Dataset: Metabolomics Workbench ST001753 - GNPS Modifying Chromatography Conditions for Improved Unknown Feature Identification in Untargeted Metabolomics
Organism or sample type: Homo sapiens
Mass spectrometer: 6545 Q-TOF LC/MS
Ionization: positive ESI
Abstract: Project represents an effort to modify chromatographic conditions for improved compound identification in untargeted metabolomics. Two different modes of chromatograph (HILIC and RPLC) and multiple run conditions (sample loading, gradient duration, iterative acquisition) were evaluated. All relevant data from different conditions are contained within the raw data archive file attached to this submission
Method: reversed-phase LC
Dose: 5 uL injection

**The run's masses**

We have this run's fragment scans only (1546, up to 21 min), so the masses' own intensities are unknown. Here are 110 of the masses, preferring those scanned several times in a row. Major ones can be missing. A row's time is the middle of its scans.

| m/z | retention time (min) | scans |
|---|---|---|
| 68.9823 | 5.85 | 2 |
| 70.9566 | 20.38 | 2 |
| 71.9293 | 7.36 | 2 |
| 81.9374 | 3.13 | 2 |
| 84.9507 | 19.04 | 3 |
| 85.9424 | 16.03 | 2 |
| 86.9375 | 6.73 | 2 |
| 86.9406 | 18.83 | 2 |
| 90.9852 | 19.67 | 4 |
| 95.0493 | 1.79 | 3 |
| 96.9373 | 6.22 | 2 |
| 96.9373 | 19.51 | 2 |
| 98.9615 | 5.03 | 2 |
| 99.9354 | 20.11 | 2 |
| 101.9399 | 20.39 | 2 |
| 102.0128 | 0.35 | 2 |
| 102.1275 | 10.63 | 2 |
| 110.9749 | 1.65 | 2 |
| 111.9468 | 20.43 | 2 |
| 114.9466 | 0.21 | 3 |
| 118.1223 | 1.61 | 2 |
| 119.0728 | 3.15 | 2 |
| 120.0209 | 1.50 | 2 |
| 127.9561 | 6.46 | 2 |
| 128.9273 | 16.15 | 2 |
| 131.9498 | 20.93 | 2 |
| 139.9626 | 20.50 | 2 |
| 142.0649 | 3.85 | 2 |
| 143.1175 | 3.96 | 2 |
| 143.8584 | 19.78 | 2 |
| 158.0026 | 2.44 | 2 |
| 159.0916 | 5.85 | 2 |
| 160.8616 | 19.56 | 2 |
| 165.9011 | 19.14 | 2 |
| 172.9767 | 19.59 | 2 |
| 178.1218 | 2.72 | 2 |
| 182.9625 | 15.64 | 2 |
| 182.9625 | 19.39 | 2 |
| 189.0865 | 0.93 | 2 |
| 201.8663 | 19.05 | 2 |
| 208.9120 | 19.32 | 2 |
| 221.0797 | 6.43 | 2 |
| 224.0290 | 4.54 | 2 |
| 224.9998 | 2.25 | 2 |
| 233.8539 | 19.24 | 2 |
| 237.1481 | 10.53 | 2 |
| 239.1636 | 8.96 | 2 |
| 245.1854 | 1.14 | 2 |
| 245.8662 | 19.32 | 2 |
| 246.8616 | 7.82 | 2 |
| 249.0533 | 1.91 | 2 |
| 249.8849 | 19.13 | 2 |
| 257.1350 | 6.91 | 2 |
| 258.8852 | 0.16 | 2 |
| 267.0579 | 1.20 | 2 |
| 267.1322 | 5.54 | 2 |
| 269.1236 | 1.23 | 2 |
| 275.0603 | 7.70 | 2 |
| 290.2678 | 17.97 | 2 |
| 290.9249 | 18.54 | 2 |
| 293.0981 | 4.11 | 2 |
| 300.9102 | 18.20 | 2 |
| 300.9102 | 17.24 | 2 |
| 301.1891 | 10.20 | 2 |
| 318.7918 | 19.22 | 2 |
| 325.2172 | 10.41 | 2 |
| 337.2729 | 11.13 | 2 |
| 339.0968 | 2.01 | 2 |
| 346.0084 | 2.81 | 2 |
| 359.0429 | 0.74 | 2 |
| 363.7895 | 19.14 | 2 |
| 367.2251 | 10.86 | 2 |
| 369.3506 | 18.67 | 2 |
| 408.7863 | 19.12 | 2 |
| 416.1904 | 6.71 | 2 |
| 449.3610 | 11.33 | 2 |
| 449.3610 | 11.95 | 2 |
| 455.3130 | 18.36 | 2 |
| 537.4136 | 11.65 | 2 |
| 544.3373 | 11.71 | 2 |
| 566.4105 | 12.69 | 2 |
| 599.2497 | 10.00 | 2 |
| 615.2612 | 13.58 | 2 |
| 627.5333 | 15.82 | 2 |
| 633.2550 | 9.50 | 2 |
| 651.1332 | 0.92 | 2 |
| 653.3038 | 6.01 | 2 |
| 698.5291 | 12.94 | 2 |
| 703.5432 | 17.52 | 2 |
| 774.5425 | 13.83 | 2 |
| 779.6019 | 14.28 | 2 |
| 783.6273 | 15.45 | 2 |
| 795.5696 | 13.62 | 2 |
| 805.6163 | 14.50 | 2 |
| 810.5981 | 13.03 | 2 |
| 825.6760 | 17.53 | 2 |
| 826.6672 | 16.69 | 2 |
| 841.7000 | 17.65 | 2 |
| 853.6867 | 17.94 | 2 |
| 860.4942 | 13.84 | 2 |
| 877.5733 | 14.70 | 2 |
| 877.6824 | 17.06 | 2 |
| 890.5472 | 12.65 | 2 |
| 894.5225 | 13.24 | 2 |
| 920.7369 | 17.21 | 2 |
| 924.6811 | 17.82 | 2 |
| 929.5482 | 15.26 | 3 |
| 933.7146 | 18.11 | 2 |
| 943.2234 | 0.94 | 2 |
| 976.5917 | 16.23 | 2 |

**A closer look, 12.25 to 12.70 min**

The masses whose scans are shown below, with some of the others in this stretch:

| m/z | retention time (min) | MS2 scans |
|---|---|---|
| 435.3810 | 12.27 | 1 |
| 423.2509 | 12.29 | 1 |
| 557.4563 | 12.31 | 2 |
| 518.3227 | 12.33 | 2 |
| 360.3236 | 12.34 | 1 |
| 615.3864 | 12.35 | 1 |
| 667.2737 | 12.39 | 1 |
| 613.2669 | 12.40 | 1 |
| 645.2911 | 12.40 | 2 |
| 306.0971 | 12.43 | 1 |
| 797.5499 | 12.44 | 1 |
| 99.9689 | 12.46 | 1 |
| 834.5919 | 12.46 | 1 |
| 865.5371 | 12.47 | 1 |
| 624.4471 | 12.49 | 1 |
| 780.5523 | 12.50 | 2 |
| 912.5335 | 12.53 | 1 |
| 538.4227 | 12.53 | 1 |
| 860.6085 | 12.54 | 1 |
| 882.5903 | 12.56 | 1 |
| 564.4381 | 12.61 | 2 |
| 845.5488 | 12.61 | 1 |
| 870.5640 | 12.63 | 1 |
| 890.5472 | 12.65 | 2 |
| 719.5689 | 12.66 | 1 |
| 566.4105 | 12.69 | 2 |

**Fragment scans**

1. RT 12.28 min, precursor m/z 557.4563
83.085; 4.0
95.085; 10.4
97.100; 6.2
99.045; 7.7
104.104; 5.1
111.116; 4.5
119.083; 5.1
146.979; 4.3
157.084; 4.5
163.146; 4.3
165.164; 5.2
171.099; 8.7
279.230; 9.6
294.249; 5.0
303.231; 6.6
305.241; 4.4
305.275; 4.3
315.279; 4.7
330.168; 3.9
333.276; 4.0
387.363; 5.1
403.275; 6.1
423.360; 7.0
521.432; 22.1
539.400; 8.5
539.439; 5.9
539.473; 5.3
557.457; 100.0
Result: Ion formula C36H61O4+; adduct and structure open.

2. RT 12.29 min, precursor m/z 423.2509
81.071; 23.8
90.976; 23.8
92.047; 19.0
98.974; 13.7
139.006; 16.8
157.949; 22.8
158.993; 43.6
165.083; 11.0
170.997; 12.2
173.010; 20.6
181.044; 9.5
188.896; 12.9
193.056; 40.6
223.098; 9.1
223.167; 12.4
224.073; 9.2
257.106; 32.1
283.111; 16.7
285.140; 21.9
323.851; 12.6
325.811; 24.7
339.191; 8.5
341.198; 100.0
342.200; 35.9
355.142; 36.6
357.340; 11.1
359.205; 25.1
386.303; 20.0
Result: No annotation.

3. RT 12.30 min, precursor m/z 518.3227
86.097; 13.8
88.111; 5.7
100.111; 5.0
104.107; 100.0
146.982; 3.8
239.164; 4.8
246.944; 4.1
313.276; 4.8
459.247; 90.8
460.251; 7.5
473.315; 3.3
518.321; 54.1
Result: C24H50NO7P, [M+Na]+: LPC 16:0 or an isomer (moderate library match). Branching and the place of the chain on the backbone are not determined.
Peak formulas, by exact mass:
  104.107: C5H14NO+
  146.982: C4H4O4P+
  459.247: C21H41NaO7P+ loss of C3H9N
  518.321: C24H50NNaO7P+ (precursor)

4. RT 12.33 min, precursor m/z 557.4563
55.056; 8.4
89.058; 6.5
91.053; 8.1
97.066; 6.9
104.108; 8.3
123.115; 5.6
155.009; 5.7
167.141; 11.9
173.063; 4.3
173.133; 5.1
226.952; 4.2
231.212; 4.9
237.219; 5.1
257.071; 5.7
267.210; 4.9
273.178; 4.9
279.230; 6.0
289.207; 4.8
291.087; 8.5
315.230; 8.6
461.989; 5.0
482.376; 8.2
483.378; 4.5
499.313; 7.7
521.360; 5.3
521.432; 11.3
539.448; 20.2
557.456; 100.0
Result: Ion formula C36H61O4+; adduct and structure open.

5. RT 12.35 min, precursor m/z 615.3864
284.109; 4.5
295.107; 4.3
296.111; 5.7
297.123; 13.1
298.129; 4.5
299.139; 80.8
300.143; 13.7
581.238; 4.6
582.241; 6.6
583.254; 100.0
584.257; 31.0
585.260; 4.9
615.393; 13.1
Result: Ion formula probably C34H56NaO8+. This ion alone may not settle the call. Some main peaks are unassigned, so the spectrum may be mixed.

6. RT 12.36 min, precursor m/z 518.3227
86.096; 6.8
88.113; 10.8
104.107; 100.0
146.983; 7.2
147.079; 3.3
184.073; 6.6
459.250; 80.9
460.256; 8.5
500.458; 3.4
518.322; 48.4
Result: [M+Na]+ of LPC 16:0, C24H50NO7P. Confidence 0.93.
Peak formulas, by exact mass:
  86.096: C5H12N+
  104.107: C5H14NO+
  146.983: C4H4O4P+
  518.322: C24H50NNaO7P+ (precursor)

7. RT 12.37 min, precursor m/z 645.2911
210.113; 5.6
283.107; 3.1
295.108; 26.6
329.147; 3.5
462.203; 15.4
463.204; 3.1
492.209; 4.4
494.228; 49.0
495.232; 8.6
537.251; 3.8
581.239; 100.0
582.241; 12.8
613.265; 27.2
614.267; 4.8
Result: Ion formula probably C35H41N4O8+. Confidence 0.62.
Peak formulas, by exact mass:
  492.209: C27H30N3O6+ loss of C8H11NO2
  581.239: C33H33N4O6+
  613.265: C34H37N4O7+ loss of CH4O

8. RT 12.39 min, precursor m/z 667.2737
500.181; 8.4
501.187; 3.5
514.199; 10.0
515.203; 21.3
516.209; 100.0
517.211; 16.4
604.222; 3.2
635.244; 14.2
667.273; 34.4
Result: Ion formula probably C35H40N4NaO8+. Confidence 0.51.
Peak formulas, by exact mass:
  635.244: C34H36N4NaO7+ loss of CH4O
  667.273: C35H40N4NaO8+ (precursor)

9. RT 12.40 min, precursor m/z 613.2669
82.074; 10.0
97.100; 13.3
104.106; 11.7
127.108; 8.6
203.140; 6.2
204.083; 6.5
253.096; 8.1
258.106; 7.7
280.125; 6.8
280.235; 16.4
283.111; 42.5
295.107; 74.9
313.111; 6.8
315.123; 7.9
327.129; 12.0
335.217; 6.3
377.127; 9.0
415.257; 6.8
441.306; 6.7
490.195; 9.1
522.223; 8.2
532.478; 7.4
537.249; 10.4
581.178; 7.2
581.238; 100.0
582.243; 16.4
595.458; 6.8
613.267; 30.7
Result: Ion formula probably C34H37N4O7+. Confidence 0.59.
Peak formulas, by exact mass:
  97.100: C7H13+
  104.106: C5H14NO+
  253.096: C15H13N2O2+
  258.106: C10H16N3O5+
  283.111: C21H15O+
  295.107: C17H15N2O3+
  313.111: C12H17N4O6+
  327.129: C13H19N4O6+
  377.127: C25H17N2O2+
  537.249: C32H33N4O4+ loss of C2H4O3
  581.238: C33H33N4O6+ loss of CH4O
  613.267: C34H37N4O7+ (precursor)

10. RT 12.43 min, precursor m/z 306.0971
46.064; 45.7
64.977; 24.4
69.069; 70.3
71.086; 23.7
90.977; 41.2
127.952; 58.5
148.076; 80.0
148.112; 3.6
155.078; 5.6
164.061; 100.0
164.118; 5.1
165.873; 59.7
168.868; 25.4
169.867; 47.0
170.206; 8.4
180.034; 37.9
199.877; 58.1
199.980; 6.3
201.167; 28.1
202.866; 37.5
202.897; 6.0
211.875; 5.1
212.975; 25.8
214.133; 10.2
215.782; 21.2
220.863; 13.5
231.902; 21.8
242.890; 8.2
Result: By mass alone: 71.086 C5H11+, 69.069 C5H9+, 46.064 C2H8N+. Tentative formulas, best first: C15H16NO6+ 0.25.

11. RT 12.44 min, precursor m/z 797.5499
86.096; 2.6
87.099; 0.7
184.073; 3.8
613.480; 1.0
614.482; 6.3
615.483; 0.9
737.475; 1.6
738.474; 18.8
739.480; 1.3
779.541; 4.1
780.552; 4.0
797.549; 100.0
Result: Precursor loses C3H9N to 738.474. By mass alone: 86.096 C5H12N+.

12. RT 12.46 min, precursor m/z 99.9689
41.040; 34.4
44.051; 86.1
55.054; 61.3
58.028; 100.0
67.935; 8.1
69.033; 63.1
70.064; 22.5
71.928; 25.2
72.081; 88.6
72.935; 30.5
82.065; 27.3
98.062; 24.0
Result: Unknown.

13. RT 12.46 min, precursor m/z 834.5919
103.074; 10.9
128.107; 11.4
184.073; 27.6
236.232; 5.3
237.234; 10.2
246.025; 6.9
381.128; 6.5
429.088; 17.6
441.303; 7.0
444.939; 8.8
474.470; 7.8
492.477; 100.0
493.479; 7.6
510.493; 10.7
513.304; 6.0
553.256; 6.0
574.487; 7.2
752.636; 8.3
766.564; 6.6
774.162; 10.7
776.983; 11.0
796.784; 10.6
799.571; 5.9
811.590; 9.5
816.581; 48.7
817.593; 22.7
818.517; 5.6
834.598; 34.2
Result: Ion C44H84NO13+, likely [M+H]+ of C44H83NO13; structure open. Confidence 0.98.
Peak formulas, by exact mass:
  103.074: C5H11O2+
  128.107: C7H14NO+
  381.128: C22H21O6+
  441.303: C21H45O9+
  492.477: C32H62NO2+
  766.564: C40H80NO12+ loss of C4H4O
  816.581: C44H82NO12+ loss of H2O
  834.598: C44H84NO13+ (precursor)

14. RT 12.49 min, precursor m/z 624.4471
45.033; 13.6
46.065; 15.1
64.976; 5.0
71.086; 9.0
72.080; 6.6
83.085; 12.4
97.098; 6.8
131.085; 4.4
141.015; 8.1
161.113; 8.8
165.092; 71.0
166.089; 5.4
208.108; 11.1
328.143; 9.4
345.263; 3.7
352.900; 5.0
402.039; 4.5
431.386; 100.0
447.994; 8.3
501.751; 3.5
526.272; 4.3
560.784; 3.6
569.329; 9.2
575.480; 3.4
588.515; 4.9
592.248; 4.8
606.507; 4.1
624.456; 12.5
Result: Ion formula probably C35H62NO8+. Confidence 0.84.
Peak formulas, by exact mass:
  45.033: C2H5O+
  71.086: C5H11+
  83.085: C6H11+
  131.085: C10H11+
  208.108: C12H16O3+•
  431.386: C29H51O2+ loss of C6H11NO6

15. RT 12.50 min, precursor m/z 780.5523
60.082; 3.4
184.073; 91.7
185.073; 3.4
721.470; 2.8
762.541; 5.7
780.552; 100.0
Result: Ion C44H79NO8P+, likely [M+H]+ of C44H78NO8P; structure open. Confidence 0.97.
Peak formulas, by exact mass:
  184.073: C5H15NO4P+
  762.541: C44H77NO7P+ loss of H2O
  780.552: C44H79NO8P+ (precursor)

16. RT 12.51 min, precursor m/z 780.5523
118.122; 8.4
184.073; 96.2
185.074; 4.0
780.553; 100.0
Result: Level 3: PC 36:5 | C44H78NO8P | [M+H]+. Sum composition; the individual chains are not resolved.
Peak formulas, by exact mass:
  118.122: C6H16NO+
  184.073: C5H15NO4P+
  780.553: C44H79NO8P+ (precursor)

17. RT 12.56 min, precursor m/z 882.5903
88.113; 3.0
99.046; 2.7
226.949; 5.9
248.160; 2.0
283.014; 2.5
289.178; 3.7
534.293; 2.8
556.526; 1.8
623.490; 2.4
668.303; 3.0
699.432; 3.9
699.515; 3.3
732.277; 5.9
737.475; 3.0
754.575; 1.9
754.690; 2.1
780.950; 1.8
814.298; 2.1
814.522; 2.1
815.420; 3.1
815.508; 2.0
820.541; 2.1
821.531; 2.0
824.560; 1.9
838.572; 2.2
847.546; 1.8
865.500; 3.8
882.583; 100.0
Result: Precursor loses H2O + NH3 to 847.546, C5H8 to 814.522.

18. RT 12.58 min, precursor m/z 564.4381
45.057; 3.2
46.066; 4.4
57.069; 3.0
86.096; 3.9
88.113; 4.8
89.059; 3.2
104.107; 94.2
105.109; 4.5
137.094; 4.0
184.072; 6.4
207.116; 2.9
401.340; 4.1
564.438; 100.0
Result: Likely the lipid LPC O-22:1 (C30H62NO6P, [M+H]+). Confidence 0.73.
Peak formulas, by exact mass:
  46.066: C2H8N+
  86.096: C5H12N+
  88.113: C5H14N+
  104.107: C5H14NO+
  184.072: C5H15NO4P+
  401.340: C27H45O2+
  564.438: C30H63NO6P+ (precursor)

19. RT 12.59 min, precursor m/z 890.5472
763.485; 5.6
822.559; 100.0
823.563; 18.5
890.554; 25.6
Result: Ion formula probably C47H82NNaO11P+. This ion alone may not settle the call. Confidence 0.55.

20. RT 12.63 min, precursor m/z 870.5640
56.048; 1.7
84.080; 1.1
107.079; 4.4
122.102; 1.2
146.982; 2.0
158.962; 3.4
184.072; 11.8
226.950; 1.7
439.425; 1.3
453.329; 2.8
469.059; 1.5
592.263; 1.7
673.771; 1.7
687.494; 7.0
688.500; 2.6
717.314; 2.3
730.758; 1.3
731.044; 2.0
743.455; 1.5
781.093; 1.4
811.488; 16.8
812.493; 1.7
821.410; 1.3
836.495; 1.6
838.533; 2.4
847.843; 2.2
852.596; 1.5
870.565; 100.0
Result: Precursor loses CH4O to 838.533, C3H9N to 811.488. By mass alone: 84.080 C5H10N+, 56.048 C3H6N+.

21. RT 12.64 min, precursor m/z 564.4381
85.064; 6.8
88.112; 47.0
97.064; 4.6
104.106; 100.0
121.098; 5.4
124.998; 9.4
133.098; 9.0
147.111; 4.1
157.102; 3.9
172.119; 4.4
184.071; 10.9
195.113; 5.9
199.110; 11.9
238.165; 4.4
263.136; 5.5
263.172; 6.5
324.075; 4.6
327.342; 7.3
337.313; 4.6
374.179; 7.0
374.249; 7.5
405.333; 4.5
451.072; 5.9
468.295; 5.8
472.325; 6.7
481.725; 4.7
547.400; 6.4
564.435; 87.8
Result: Likely the lipid LPC O-22:1 (C30H62NO6P, [M+H]+). Confidence 0.75.
Peak formulas, by exact mass:
  85.064: C5H9O+
  88.112: C5H14N+
  97.064: C6H9O+
  104.106: C5H14NO+
  124.998: C2H6O4P+
  184.071: C5H15NO4P+
  195.113: C8H20O3P+
  199.110: C14H15O+
  564.435: C30H63NO6P+ (precursor)

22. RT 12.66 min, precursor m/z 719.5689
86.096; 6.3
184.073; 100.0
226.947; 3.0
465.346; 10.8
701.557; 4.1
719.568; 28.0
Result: Ion C39H80N2O7P+, likely [M+H]+ of C39H79N2O7P; structure open. Confidence 0.88.
Peak formulas, by exact mass:
  86.096: C5H12N+
  184.073: C5H15NO4P+
  701.557: C39H78N2O6P+ loss of H2O
  719.568: C39H80N2O7P+ (precursor)

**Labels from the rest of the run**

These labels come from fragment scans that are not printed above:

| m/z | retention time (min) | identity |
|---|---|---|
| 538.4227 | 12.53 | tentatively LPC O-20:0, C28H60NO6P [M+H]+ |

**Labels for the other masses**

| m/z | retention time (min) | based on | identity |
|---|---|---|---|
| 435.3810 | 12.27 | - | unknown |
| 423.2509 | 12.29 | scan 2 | unknown |
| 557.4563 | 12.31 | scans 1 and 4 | probably C36H61O4+ |
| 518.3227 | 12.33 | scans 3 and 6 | LPC 16:0, C24H50NO7P [M+Na]+ |
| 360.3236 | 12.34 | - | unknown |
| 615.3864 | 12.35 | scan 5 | tentatively C34H56NaO8+ (the spectrum may be mixed) |
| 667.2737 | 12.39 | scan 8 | tentatively C35H40N4NaO8+ |
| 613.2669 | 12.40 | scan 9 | tentatively C34H37N4O7+ |
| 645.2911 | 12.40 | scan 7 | tentatively C35H41N4O8+ |
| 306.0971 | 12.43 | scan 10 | unknown |
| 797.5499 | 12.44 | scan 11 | unknown |
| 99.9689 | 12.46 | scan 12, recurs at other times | unknown (perhaps background, or a peak's tail) |
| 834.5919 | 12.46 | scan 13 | probably C44H83NO13 [M+H]+ |
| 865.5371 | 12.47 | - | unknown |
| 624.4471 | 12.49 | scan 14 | tentatively C35H62NO8+ |
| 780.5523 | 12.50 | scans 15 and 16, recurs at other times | PC 36:5, C44H78NO8P [M+H]+ (perhaps background, or a peak's tail) |
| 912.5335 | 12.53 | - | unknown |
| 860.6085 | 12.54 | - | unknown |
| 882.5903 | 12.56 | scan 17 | unknown |
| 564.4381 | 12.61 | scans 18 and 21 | likely LPC O-22:1, C30H62NO6P [M+H]+ |
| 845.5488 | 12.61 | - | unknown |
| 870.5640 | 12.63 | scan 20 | unknown |
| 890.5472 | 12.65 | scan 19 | tentatively C47H82NNaO11P+ |
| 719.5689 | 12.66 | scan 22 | probably C39H79N2O7P [M+H]+ |
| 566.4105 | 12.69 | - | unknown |